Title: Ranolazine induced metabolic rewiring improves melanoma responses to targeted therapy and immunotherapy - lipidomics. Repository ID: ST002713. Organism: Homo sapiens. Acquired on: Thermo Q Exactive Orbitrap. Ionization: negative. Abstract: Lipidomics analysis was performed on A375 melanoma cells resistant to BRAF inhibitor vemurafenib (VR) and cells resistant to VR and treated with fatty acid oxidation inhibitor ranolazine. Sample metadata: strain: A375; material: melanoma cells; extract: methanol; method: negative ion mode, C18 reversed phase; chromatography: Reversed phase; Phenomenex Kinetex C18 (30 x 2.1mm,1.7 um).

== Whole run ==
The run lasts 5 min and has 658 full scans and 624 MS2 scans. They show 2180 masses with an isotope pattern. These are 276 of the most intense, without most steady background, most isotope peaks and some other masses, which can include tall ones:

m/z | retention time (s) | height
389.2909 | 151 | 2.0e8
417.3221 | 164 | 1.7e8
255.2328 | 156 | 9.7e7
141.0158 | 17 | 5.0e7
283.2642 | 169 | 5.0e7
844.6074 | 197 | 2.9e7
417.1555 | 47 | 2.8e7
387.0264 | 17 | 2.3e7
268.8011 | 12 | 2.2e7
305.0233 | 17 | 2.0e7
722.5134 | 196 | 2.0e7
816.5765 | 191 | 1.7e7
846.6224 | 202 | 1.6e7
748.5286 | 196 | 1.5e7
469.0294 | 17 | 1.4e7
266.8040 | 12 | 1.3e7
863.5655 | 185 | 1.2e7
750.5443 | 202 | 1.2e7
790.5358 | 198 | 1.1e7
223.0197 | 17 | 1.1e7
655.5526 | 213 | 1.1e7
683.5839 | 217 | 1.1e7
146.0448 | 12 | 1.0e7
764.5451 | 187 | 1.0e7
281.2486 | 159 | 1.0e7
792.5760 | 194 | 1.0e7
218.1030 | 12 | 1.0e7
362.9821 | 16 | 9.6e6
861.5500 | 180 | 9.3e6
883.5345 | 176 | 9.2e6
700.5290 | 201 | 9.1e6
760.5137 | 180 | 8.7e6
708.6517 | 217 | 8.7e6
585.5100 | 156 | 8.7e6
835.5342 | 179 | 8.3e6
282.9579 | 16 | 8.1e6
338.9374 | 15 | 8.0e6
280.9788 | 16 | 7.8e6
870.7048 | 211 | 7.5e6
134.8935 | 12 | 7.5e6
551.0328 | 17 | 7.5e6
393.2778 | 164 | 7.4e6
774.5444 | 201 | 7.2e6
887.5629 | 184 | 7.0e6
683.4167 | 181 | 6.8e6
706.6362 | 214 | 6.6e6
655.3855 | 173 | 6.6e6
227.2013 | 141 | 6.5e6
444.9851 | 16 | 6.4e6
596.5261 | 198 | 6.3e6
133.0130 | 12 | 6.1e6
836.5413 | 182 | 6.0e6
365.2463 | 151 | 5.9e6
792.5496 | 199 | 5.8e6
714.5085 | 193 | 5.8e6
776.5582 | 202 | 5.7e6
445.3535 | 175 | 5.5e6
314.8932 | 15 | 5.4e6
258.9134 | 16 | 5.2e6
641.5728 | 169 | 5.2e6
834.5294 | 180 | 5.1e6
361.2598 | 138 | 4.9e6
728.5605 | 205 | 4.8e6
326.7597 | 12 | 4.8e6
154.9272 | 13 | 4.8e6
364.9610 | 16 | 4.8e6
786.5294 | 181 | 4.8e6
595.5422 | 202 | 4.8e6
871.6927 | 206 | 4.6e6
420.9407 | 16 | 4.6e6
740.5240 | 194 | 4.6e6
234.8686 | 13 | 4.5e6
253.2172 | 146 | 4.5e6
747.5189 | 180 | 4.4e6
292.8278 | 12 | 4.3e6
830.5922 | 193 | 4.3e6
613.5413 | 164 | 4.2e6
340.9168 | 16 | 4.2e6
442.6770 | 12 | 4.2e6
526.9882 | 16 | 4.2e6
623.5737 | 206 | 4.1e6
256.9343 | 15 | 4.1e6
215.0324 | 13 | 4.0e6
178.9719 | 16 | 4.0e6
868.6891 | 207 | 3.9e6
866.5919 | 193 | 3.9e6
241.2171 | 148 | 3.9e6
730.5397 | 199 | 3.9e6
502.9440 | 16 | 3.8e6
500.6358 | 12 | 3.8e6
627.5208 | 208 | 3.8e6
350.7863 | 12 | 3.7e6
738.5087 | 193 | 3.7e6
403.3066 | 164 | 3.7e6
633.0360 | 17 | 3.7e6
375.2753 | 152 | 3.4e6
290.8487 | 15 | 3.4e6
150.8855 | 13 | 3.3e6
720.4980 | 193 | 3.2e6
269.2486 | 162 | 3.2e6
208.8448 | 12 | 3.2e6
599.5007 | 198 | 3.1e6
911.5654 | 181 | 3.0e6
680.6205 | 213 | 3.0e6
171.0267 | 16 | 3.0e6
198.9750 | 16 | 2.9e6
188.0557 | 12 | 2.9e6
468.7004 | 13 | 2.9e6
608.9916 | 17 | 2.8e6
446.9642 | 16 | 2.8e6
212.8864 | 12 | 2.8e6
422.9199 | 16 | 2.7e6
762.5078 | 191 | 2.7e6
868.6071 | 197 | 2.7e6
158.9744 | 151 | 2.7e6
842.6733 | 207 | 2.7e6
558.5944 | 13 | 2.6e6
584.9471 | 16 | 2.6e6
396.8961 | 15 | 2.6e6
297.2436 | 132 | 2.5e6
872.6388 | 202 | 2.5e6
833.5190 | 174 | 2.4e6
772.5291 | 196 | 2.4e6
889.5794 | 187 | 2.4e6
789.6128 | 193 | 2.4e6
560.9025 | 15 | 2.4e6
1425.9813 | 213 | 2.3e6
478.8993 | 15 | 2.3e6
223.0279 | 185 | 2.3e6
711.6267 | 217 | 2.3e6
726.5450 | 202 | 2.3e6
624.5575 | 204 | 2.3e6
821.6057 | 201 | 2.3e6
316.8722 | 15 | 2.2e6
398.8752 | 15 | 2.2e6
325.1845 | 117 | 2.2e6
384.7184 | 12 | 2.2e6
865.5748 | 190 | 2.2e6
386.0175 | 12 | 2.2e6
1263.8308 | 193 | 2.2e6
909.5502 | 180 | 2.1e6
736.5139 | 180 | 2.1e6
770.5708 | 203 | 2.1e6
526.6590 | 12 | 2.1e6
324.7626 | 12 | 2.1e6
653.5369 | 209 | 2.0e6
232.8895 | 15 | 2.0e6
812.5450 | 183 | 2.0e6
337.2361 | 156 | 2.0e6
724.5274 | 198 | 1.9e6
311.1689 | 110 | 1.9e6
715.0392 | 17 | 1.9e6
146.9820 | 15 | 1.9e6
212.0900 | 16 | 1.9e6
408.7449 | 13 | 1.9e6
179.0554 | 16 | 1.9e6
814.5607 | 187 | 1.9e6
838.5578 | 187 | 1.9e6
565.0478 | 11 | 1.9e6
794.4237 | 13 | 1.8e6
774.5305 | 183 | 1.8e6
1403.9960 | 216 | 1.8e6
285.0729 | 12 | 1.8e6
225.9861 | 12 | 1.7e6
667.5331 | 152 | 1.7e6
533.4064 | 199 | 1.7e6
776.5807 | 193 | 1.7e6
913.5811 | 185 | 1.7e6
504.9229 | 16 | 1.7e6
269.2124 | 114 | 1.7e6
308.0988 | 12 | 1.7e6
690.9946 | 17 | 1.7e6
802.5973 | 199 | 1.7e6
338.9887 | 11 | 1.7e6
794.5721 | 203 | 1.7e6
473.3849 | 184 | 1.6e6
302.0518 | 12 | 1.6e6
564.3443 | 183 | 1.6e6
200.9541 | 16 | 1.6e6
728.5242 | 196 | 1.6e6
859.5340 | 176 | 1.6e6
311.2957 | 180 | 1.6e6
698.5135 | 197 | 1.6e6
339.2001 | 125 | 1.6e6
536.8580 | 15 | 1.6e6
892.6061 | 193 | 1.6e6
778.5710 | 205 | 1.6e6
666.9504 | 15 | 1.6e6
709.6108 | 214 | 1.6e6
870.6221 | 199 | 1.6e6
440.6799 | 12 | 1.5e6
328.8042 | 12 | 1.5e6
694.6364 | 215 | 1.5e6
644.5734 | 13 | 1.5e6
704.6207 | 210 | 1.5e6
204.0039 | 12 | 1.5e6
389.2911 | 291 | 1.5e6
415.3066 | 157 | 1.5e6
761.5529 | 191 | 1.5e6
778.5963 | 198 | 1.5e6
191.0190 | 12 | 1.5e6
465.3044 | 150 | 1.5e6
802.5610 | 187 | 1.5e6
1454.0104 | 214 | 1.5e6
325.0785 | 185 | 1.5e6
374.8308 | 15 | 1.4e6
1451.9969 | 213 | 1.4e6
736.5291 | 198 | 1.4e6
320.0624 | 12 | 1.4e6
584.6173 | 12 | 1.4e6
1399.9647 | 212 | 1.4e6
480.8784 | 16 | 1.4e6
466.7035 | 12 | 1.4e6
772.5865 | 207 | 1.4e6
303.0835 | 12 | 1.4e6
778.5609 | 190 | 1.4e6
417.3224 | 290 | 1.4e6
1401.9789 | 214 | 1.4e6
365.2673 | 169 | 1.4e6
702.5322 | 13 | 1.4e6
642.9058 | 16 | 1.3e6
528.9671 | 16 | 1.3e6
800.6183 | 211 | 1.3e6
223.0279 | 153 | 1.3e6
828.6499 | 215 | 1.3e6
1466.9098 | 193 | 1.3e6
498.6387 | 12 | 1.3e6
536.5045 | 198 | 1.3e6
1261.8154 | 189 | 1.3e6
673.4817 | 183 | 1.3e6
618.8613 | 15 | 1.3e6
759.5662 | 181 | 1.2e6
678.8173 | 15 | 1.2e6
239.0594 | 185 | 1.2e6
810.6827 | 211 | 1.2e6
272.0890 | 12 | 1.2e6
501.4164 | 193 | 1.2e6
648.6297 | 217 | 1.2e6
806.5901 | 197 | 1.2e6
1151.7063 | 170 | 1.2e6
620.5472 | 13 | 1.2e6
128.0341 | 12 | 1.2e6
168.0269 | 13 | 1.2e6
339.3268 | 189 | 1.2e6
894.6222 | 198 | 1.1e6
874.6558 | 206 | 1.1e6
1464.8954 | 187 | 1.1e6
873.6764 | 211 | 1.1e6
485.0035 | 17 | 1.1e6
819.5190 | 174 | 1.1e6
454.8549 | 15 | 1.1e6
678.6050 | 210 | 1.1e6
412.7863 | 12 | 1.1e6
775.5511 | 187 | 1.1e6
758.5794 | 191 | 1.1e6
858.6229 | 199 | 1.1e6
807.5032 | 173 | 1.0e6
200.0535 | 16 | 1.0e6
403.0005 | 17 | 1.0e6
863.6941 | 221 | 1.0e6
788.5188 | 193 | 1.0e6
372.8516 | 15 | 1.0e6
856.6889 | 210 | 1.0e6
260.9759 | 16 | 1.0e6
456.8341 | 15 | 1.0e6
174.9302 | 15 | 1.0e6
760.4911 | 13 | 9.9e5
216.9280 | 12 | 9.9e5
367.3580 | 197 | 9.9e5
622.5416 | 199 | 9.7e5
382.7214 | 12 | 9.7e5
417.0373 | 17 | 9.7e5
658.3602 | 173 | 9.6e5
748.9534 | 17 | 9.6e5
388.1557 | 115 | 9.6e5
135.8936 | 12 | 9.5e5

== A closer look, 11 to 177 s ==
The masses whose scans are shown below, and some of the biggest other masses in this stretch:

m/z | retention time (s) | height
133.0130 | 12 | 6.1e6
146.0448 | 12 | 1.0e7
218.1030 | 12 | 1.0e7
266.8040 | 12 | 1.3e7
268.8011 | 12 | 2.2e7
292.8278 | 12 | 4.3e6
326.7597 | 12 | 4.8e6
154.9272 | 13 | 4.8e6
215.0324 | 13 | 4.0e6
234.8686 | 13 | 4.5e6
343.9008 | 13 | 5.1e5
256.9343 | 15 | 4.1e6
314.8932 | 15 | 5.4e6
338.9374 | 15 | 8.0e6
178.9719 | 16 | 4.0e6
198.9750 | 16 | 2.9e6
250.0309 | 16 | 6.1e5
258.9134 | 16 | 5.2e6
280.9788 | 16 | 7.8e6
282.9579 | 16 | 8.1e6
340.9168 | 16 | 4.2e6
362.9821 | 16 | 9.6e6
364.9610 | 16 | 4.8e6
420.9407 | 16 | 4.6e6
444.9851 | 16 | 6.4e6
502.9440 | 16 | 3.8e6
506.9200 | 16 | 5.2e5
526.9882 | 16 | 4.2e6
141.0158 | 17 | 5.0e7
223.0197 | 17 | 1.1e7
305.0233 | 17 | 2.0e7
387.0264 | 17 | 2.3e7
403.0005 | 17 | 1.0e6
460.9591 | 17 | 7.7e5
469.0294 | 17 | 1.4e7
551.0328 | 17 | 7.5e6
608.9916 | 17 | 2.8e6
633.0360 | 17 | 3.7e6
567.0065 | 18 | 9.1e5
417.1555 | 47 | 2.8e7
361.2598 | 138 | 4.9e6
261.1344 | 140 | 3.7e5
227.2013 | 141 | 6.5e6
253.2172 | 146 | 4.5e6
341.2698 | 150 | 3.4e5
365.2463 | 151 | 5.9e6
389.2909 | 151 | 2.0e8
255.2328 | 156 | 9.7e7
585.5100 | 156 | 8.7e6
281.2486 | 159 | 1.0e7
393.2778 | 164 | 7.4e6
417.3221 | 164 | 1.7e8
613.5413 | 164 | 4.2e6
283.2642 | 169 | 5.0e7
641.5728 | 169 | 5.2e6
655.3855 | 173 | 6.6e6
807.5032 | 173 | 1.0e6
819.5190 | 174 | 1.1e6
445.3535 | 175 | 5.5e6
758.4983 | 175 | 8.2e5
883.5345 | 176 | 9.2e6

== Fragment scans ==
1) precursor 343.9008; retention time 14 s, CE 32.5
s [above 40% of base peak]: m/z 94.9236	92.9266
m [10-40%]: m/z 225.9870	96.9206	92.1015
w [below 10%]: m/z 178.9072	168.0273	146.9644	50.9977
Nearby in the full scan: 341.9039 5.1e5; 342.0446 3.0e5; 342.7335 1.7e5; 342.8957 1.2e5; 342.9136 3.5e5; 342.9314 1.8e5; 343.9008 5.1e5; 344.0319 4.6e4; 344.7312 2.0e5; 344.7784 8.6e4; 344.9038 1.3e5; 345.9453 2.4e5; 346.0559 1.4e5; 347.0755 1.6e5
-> Reads as inorganic or metal-containing ion.

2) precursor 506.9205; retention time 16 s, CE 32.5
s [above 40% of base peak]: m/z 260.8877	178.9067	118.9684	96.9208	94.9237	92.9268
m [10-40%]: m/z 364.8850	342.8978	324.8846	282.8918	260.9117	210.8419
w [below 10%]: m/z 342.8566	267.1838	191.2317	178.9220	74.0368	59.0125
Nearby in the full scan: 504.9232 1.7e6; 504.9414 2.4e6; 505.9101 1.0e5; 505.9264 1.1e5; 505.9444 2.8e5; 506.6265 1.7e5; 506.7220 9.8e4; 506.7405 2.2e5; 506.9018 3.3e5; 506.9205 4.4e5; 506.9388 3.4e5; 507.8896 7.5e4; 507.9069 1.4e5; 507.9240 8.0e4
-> Reads as inorganic or metal-containing ion. The spectrum may be mixed.

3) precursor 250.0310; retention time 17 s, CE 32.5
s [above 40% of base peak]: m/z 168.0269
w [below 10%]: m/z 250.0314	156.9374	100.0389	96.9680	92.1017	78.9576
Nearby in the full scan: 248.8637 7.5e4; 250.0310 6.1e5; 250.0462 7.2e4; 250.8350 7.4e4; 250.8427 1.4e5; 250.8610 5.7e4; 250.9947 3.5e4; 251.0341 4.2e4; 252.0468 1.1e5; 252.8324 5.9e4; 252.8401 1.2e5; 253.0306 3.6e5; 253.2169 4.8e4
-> Likely salt cluster ion: C7H10NO6Na2-.

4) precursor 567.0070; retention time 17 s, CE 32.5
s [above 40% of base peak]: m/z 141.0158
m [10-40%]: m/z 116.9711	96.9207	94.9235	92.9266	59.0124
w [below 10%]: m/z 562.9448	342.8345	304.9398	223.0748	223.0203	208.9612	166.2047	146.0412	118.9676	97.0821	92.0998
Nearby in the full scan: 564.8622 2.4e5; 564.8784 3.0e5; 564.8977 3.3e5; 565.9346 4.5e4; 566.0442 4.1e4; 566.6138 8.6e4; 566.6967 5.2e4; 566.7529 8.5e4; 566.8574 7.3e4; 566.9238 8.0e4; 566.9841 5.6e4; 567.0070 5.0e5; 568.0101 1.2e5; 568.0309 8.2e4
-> Likely salt cluster ion: C12H21O16PNa5-.

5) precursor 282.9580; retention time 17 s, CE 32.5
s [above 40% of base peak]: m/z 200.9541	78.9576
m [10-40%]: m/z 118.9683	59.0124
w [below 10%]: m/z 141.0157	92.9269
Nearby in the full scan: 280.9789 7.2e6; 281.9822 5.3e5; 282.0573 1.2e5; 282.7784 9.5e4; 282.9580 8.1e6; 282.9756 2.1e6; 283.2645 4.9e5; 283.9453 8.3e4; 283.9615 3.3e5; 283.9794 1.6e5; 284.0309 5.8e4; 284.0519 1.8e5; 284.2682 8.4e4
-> Reads as inorganic or metal-containing ion.

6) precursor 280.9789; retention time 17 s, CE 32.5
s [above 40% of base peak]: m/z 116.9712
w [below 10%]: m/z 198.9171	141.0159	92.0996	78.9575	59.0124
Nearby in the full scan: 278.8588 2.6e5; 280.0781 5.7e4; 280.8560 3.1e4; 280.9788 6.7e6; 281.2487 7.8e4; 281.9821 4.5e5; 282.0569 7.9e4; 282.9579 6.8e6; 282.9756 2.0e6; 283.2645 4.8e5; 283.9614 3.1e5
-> Likely salt cluster ion: C6H9O6ClNa3-.

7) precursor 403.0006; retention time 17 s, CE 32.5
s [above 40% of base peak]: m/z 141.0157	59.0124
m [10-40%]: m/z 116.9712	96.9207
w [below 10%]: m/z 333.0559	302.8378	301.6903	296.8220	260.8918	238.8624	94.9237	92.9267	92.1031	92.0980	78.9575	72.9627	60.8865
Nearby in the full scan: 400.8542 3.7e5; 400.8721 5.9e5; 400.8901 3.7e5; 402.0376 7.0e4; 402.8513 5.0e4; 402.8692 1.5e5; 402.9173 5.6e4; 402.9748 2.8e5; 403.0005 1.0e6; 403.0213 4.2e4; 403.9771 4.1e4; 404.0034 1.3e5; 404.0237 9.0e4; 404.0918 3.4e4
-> Likely salt cluster ion: C8H15O12PNa3-.

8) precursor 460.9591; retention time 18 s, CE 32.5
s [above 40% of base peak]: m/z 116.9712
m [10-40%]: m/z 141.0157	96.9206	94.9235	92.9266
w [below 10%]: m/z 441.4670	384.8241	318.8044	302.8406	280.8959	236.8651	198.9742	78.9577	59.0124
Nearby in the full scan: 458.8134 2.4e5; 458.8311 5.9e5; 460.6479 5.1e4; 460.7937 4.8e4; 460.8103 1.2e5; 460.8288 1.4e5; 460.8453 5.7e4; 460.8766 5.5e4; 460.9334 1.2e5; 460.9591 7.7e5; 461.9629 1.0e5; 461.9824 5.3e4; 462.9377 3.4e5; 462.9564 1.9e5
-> Reads as inorganic or metal-containing ion.

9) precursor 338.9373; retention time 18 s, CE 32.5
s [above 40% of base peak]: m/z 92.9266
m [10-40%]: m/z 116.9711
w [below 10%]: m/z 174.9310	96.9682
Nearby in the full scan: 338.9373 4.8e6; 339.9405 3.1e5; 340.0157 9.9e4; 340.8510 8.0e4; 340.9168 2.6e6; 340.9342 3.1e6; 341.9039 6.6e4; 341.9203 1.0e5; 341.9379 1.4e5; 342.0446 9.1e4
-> Reads as inorganic or metal-containing ion. A better scan would help confirm this.

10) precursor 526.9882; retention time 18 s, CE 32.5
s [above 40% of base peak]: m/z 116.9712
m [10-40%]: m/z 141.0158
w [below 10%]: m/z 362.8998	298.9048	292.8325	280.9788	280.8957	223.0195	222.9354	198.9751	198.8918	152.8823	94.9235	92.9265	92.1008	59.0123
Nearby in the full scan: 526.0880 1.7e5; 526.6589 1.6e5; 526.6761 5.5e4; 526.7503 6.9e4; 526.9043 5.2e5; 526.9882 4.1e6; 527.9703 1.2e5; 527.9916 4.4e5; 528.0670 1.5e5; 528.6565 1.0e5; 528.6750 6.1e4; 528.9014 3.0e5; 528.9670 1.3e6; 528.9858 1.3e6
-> Reads as inorganic or metal-containing ion.

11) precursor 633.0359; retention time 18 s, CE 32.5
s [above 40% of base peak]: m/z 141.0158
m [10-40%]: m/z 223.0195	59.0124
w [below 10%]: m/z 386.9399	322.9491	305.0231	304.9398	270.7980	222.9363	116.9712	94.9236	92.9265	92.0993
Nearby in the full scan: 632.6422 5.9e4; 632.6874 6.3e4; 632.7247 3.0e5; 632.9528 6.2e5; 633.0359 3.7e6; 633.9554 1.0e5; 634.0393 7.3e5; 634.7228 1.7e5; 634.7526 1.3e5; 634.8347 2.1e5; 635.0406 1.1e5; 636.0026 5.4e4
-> Likely salt cluster ion: C16H24O16Na7-.

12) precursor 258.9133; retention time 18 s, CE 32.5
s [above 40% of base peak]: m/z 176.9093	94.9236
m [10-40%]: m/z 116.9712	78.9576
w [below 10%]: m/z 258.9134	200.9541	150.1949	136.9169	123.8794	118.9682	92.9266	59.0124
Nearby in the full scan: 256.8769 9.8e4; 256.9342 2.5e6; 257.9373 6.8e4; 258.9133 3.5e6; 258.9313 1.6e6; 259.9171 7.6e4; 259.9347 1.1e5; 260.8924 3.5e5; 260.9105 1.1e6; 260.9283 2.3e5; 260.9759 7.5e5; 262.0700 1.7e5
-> Reads as inorganic or metal-containing ion.

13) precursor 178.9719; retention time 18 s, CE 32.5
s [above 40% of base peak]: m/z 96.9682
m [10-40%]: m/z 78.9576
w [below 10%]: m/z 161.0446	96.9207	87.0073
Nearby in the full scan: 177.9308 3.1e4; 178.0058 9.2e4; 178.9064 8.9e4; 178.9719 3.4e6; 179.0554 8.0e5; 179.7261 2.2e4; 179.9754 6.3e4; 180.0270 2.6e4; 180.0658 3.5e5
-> Likely salt cluster ion: C2H5O6PNa-.

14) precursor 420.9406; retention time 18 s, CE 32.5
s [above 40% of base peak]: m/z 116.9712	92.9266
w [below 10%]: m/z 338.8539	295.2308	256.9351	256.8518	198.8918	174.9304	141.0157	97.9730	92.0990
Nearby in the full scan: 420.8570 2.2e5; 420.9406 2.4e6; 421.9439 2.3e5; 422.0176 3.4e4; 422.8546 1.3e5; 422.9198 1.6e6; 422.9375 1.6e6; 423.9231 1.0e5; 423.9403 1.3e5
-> Reads as inorganic or metal-containing ion.

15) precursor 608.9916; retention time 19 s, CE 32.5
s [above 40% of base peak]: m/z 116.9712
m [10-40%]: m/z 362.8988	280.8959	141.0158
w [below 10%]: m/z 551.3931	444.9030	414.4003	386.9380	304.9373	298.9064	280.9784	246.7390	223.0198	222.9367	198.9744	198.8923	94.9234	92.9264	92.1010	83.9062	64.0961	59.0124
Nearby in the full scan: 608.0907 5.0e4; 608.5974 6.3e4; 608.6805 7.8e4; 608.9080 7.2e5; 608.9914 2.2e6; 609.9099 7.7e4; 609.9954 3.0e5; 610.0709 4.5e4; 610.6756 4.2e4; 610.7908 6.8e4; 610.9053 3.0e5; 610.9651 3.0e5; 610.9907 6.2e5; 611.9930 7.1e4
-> Reads as inorganic or metal-containing ion.

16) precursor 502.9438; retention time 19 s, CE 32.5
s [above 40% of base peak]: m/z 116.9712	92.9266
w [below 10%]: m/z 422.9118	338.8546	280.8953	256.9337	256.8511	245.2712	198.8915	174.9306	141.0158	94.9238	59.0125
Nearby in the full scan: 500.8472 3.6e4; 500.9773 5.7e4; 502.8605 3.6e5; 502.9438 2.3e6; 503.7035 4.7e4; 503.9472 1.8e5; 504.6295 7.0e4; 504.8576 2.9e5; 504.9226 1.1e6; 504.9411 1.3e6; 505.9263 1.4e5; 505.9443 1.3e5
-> Reads as inorganic or metal-containing ion.

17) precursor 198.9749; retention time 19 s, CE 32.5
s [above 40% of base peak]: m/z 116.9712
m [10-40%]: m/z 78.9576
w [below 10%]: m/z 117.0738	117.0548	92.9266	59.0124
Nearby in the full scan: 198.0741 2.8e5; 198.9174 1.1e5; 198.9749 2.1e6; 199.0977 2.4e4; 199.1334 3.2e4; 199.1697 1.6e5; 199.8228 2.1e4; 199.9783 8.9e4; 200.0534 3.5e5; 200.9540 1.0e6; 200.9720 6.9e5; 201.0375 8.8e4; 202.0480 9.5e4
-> Reads as inorganic or metal-containing ion.

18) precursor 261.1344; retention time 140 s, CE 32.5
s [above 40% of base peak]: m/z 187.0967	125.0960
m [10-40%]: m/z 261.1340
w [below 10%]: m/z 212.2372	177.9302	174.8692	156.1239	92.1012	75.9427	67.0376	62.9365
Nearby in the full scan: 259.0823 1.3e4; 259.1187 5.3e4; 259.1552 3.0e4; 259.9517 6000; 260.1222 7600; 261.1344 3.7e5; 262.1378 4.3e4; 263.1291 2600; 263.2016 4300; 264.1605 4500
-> Ion formula C12H21O6-; adduct and structure open. A better scan would help confirm this.
Annotated peaks: 261.1340 = C12H21O6- (precursor); 187.0967 = C9H15O4- (C3H6O2 lost); 125.0960 = C8H13O- (C4H8O5 lost)

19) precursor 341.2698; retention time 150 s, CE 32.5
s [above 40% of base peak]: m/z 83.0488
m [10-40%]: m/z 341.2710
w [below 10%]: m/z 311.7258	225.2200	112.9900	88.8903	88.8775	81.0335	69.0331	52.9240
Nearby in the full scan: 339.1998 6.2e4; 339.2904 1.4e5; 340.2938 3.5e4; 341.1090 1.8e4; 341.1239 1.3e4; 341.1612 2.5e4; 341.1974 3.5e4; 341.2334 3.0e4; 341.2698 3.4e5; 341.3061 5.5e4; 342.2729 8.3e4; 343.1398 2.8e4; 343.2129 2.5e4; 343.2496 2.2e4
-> Tentative composition C20H37O4-.

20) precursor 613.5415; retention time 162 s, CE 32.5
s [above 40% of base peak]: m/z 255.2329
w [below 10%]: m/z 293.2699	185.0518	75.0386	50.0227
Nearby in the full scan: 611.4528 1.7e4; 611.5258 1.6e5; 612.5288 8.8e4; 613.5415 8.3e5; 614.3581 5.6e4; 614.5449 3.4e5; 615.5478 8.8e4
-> Ion formula C37H73O6-; adduct and structure open.
Annotated peaks: 255.2329 = C16H31O2-

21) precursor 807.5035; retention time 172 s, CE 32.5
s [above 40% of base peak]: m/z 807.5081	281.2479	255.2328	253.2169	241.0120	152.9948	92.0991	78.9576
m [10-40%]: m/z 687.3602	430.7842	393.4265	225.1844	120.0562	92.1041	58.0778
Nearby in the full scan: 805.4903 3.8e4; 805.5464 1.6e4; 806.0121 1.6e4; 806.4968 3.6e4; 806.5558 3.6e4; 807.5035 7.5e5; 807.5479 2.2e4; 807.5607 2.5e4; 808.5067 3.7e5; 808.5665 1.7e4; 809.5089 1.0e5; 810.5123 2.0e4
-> Fragments are those of a phosphatidylinositol. Mass fits PI 16:0_16:1, C41H77O13P, as [M-H]-.
Annotated peaks: 807.5081 = C41H76O13P- (precursor); 281.2479 = C18H33O2-; 255.2328 = C16H31O2-; 253.2169 = C16H29O2-; 241.0120 = C6H10O8P-; 152.9948 = C3H6O5P-

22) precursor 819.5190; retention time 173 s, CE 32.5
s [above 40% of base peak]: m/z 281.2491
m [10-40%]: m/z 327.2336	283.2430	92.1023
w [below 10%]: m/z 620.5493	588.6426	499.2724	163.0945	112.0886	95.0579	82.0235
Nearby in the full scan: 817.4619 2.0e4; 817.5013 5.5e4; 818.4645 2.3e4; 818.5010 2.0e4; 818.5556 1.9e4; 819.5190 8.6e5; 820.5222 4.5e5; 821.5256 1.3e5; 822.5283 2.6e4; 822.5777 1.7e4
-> Likely formula C46H77O10P ([M-H]-, ion C46H76O10P-). Class: Glycerophospholipids.
Annotated peaks: 283.2430 = C21H31-; 281.2491 = C18H33O2-

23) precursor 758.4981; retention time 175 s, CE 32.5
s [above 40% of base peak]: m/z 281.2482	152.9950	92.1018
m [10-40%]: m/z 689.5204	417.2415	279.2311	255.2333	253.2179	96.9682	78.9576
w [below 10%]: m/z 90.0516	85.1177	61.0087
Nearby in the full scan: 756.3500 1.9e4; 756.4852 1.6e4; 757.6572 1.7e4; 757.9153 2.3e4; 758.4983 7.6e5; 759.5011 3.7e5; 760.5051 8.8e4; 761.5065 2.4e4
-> Likely formula C40H74NO10P ([M-H]-, ion C40H73NO10P-).
Annotated peaks: 417.2415 = C21H38O6P-; 281.2482 = C18H33O2-; 255.2333 = C16H31O2-; 253.2179 = C16H29O2-; 152.9950 = C3H6O5P-

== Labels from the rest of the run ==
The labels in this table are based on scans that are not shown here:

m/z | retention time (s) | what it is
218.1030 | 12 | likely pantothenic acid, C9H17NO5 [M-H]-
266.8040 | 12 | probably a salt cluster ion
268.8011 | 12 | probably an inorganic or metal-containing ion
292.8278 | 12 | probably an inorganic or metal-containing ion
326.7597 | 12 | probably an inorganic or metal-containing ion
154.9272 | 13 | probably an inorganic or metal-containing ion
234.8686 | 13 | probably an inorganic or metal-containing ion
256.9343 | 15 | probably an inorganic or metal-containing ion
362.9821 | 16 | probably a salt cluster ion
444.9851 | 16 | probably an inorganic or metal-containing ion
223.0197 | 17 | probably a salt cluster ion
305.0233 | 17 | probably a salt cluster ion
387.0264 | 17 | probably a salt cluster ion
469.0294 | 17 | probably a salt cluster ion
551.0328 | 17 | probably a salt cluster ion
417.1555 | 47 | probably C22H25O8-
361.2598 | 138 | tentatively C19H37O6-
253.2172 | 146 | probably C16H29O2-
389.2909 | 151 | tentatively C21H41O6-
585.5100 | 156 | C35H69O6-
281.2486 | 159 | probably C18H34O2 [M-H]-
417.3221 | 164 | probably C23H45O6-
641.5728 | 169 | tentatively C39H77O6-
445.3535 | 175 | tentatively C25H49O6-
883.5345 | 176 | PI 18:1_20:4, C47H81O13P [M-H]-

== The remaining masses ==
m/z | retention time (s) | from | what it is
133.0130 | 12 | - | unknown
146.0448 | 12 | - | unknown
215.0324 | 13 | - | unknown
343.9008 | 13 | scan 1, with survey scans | probably an isotope peak of 341.9040
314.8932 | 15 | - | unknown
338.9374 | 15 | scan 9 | probably an inorganic or metal-containing ion
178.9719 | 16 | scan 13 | probably a salt cluster ion
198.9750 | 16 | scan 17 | probably an inorganic or metal-containing ion
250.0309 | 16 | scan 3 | probably a salt cluster ion
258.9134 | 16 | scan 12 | probably an inorganic or metal-containing ion
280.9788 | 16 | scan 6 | probably a salt cluster ion
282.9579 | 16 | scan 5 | probably an inorganic or metal-containing ion
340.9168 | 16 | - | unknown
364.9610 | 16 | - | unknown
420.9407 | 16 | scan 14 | probably an inorganic or metal-containing ion
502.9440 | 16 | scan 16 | probably an inorganic or metal-containing ion
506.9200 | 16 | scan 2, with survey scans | probably an isotope peak of 504.9229
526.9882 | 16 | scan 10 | probably an inorganic or metal-containing ion
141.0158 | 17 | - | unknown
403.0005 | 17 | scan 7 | probably a salt cluster ion
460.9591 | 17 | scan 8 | probably an inorganic or metal-containing ion
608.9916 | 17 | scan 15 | probably an inorganic or metal-containing ion
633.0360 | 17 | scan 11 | probably a salt cluster ion
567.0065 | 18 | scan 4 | probably a salt cluster ion
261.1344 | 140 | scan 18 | probably C12H21O6-
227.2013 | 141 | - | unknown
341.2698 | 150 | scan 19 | tentatively C20H37O4-
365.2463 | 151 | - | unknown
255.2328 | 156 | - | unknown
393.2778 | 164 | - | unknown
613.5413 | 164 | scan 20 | C37H73O6-
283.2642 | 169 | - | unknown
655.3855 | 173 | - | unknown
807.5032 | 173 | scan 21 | PI 16:0_16:1, C41H77O13P [M-H]-
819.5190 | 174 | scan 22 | probably C46H77O10P [M-H]-
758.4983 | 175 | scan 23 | probably C40H74NO10P [M-H]-